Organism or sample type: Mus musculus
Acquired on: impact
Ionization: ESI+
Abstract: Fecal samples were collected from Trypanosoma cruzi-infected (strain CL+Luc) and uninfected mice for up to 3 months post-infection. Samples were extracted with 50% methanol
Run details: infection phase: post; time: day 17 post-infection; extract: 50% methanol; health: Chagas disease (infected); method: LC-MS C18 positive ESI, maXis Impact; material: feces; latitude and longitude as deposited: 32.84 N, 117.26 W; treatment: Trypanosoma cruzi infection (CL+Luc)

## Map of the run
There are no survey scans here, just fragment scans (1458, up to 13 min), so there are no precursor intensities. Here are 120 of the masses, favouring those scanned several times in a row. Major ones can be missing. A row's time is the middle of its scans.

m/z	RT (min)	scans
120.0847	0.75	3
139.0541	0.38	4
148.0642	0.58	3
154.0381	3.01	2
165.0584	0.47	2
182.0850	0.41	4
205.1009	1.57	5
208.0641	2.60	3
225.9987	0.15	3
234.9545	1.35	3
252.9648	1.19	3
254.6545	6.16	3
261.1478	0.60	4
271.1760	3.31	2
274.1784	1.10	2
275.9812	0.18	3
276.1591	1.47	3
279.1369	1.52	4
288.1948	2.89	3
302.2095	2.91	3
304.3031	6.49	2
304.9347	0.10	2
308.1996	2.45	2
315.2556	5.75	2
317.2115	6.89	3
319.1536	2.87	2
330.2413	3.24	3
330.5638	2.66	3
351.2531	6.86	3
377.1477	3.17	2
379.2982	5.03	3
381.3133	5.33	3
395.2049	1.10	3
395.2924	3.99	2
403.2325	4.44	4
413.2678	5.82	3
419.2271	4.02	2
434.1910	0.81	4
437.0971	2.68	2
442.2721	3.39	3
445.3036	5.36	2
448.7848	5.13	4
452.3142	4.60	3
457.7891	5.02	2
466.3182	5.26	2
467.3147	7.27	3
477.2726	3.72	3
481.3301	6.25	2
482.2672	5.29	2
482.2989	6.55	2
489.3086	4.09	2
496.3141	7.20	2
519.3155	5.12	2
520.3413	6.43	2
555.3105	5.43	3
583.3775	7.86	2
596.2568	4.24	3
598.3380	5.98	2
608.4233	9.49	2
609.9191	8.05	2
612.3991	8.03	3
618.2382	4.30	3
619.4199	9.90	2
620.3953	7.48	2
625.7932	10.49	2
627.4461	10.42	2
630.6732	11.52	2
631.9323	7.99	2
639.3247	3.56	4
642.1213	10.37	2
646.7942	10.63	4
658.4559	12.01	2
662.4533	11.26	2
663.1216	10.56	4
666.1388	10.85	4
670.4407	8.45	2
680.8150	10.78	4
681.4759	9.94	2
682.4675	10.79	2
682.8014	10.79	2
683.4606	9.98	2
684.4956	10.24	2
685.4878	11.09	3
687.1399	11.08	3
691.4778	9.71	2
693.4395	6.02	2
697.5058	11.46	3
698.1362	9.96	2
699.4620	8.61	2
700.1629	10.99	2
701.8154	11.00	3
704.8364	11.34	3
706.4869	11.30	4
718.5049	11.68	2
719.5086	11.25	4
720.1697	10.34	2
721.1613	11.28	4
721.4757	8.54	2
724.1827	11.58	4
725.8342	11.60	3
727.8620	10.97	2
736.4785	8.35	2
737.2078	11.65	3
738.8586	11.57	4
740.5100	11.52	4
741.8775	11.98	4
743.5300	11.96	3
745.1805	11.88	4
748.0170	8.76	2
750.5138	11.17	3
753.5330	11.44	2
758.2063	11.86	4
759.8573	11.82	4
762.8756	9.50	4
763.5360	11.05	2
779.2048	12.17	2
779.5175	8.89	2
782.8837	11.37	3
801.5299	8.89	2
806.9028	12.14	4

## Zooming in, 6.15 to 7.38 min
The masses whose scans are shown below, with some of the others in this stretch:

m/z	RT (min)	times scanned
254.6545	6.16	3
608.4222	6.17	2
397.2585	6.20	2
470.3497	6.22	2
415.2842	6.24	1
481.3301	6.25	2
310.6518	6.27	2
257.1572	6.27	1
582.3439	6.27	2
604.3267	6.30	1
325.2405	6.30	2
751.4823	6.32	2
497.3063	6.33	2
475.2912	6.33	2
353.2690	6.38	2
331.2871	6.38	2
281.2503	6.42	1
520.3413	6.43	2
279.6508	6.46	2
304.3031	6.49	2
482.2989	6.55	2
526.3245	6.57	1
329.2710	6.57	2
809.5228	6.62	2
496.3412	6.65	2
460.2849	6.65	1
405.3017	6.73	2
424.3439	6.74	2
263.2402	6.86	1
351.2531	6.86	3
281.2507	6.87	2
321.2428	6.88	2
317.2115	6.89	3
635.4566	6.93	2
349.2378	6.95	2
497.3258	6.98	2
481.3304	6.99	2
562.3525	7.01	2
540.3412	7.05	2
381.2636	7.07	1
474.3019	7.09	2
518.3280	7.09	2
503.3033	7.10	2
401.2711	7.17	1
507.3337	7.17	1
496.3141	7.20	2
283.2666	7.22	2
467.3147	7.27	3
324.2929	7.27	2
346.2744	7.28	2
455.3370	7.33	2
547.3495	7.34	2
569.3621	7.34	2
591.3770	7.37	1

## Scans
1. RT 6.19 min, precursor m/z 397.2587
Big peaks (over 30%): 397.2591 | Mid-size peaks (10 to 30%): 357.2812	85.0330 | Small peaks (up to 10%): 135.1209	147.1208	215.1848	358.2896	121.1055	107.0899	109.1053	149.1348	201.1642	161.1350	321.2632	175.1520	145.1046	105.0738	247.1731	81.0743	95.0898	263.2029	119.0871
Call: Ion formula probably C22H37O6+. The call may need more than this one scan.

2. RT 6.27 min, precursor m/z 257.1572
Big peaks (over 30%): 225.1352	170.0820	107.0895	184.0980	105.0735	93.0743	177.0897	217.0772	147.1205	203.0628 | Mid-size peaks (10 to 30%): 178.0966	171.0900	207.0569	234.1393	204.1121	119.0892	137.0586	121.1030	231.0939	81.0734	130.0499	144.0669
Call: Unassigned.

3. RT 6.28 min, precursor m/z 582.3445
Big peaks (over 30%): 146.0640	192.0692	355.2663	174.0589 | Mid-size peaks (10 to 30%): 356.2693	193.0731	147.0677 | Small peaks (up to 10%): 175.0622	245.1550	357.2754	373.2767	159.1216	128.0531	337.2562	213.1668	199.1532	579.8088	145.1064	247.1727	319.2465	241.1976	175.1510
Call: Ion formula C34H48NO7+; adduct and structure open. A better scan would help confirm this. Some main peaks are unassigned, so the spectrum may be mixed.

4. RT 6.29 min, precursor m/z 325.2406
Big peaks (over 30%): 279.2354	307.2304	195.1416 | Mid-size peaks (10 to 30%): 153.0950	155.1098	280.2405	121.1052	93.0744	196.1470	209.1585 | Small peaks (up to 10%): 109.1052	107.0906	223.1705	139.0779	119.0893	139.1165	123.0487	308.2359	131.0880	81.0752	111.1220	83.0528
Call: Ion formula probably C19H33O4+.

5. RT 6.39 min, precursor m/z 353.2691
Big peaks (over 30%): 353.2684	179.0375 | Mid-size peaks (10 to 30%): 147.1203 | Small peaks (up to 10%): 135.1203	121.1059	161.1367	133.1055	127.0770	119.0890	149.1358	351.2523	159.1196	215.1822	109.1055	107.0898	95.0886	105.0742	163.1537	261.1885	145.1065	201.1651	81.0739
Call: Ion formula probably C21H37O4+. A better scan would help confirm this.

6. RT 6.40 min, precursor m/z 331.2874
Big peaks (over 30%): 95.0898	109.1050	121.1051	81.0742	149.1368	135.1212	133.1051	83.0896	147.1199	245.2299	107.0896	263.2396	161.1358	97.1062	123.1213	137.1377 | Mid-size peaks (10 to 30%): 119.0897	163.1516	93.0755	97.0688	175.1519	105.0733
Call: Likely formula C19H38O4 ([M+H]+, ion C19H39O4+). Some main peaks are unassigned, so the spectrum may be mixed.

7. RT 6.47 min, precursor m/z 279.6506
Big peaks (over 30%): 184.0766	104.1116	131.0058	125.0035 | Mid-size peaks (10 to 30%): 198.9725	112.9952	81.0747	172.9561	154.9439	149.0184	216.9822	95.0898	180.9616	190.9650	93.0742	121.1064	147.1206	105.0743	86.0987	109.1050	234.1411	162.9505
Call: No confident match or formula.

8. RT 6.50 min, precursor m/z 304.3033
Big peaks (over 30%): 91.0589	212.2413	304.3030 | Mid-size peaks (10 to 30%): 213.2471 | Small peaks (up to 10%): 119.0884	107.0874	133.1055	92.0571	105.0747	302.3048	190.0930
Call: Ion formula C21H38N+; adduct and structure open. A better scan would help confirm this. Some main peaks are unassigned, so the spectrum may be mixed.

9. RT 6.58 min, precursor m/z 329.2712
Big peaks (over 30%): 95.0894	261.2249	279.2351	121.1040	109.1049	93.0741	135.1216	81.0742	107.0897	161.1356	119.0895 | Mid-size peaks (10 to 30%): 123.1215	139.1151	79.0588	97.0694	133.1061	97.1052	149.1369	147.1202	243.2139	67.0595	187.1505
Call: Likely formula C19H36O4 ([M+H]+, ion C19H37O4+). Some main peaks are unassigned, so the spectrum may be mixed.

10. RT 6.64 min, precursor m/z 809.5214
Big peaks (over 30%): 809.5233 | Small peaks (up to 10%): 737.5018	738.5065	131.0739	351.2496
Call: Ion formula probably C39H78NaO15+. Another ion of the same compound would help confirm this.
Fragment ions:
737.5018 = C36H74NaO13+ loss of C3H4O2
809.5233 = C39H78NaO15+ (precursor)

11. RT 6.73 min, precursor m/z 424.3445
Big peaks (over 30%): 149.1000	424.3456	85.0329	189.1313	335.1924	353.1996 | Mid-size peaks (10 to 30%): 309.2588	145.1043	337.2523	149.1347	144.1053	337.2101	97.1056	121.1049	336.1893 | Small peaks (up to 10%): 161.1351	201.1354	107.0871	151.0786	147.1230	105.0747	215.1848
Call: Ion formula probably C25H46NO4+. A better scan would help confirm this. Some main peaks are unassigned, so the spectrum may be mixed.

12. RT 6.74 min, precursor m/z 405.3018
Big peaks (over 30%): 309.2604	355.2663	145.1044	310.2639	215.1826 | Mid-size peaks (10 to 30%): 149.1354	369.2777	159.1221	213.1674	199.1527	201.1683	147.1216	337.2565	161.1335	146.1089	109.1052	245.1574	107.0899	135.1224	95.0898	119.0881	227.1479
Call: Ion formula C25H41O4+; adduct and structure open. A better scan would help confirm this. Some main peaks are unassigned, so the spectrum may be mixed.

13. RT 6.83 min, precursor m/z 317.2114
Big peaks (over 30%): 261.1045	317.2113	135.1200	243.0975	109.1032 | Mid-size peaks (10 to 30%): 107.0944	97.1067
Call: Ion formula C20H29O3+; adduct and structure open. A better scan would help confirm this. Some main peaks are unassigned, so the spectrum may be mixed.

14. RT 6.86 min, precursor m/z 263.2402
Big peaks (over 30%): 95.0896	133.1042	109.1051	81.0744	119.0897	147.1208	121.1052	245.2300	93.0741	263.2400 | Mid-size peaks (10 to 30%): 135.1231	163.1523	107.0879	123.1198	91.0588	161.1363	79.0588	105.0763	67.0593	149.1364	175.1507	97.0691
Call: Ion formula probably C18H31O+. A better scan would help confirm this. Some main peaks are unassigned, so the spectrum may be mixed.

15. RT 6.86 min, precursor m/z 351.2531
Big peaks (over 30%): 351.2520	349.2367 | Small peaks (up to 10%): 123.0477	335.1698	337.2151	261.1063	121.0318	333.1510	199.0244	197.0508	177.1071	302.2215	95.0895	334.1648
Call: Ion formula probably C19H36NaO4+. Another ion of the same compound would help confirm this.

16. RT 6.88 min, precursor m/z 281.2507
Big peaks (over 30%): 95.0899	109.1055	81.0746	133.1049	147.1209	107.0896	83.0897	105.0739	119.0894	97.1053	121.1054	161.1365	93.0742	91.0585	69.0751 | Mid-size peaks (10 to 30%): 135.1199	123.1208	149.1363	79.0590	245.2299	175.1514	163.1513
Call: Ion formula C18H33O2+; adduct and structure open. Some main peaks are unassigned, so the spectrum may be mixed.

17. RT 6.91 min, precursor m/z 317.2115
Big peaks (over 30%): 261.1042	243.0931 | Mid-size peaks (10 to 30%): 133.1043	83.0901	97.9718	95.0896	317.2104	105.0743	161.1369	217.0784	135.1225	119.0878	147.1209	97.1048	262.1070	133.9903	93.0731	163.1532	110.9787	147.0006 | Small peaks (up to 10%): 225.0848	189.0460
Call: Ion formula C20H29O3+; adduct and structure open. A better scan would help confirm this. Some main peaks are unassigned, so the spectrum may be mixed.

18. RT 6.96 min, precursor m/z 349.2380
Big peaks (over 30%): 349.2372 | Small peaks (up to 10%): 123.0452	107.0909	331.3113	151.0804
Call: Ion formula C21H33O4+; adduct and structure open.

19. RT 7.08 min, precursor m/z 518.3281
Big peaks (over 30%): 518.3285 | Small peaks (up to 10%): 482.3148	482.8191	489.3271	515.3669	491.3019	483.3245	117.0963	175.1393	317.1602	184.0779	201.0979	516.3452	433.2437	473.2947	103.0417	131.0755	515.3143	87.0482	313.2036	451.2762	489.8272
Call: Ion formula probably C26H49NO7P+. A better scan would help confirm this.

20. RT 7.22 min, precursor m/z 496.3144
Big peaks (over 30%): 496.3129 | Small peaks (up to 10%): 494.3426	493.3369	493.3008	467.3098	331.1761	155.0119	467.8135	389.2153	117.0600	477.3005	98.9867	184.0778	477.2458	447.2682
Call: Ion formula probably C24H48O8P+. What was isolated is the M+1 isotope of that ion.

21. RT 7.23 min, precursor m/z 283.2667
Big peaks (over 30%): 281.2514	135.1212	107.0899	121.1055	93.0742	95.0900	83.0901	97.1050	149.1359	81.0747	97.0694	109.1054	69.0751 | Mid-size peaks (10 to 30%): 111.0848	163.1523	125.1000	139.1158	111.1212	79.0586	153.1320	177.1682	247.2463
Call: Ion formula probably C18H35O2+. Some main peaks are unassigned, so the spectrum may be mixed.

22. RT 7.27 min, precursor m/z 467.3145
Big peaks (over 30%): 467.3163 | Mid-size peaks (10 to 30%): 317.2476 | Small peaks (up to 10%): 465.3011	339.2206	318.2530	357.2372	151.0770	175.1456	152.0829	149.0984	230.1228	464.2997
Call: Ion formula probably C28H44NaO4+. A better scan would help confirm this.

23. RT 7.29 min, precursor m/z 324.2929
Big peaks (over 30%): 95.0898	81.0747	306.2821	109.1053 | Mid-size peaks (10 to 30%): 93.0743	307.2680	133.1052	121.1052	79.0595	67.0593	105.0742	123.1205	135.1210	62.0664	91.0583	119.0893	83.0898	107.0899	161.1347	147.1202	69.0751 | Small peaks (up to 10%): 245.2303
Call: Ion formula C20H38NO2+; adduct and structure open. A better scan would help confirm this. Some main peaks are unassigned, so the spectrum may be mixed.

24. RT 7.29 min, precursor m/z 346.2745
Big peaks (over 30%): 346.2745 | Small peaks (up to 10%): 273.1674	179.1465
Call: Ion formula probably C22H36NO2+. A better scan would help confirm this.

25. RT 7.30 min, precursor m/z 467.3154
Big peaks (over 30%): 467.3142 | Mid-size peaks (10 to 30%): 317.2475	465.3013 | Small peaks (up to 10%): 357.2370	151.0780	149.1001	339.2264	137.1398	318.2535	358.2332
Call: Ion formula probably C28H44NaO4+. A better scan would help confirm this.

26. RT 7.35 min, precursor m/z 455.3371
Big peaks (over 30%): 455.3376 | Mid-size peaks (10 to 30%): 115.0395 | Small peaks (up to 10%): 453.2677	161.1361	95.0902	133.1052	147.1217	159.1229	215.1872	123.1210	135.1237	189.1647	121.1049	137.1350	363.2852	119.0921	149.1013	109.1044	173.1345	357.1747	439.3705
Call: Ion formula probably C24H48NaO6+. A better scan would help confirm this.

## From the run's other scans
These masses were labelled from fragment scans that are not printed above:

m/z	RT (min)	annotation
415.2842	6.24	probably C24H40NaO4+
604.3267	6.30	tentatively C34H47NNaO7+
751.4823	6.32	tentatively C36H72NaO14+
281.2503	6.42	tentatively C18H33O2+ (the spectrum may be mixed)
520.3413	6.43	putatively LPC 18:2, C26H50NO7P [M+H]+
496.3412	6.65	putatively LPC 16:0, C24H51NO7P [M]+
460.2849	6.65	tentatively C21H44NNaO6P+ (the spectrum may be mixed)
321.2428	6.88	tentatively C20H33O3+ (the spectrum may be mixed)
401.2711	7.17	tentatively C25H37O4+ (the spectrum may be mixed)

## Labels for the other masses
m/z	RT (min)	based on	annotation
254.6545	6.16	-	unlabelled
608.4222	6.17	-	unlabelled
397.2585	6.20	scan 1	tentatively C22H37O6+
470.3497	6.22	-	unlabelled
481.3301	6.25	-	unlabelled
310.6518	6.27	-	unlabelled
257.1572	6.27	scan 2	unlabelled
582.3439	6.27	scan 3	probably C34H48NO7+ (the spectrum may be mixed)
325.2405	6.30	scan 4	tentatively C19H33O4+
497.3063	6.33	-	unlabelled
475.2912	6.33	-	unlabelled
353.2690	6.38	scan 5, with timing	tentatively C21H37O4+, though it may just be [M+Na]+ of the molecule that gives 331.2871 (C19H38O4)
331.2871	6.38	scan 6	probably C19H38O4 [M+H]+ (the spectrum may be mixed)
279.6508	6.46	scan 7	unlabelled
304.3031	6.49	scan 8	probably C21H38N+ (the spectrum may be mixed)
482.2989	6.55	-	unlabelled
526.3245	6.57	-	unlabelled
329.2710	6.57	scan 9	probably C19H36O4 [M+H]+ (the spectrum may be mixed)
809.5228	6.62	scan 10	tentatively C39H78NaO15+
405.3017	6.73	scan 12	probably C25H41O4+ (the spectrum may be mixed)
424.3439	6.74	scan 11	tentatively C25H46NO4+ (the spectrum may be mixed)
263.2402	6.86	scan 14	tentatively C18H31O+ (the spectrum may be mixed)
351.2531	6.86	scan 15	tentatively C19H36NaO4+
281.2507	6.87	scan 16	probably C18H33O2+ (the spectrum may be mixed)
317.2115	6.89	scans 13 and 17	probably C20H29O3+ (the spectrum may be mixed)
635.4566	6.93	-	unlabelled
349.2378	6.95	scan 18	probably C21H33O4+
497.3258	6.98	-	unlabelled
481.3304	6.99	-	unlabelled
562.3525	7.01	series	probably a PEG-type polymer or detergent, in a series with steps of C2H4O
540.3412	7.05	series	probably a PEG-type polymer or detergent, in a series with steps of C2H4O
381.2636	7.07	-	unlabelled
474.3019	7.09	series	probably a PEG-type polymer or detergent, in a series with steps of C2H4O
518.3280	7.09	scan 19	tentatively C26H49NO7P+, in a PEG-type series, so probably a contaminant
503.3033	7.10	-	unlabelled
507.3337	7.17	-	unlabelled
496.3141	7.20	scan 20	perhaps an isotope peak of C24H48O8P+, in a PEG-type series, so probably a contaminant
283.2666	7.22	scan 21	tentatively C18H35O2+ (the spectrum may be mixed)
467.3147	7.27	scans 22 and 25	tentatively C28H44NaO4+
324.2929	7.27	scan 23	probably C20H38NO2+ (the spectrum may be mixed)
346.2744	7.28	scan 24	tentatively C22H36NO2+
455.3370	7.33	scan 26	tentatively C24H48NaO6+
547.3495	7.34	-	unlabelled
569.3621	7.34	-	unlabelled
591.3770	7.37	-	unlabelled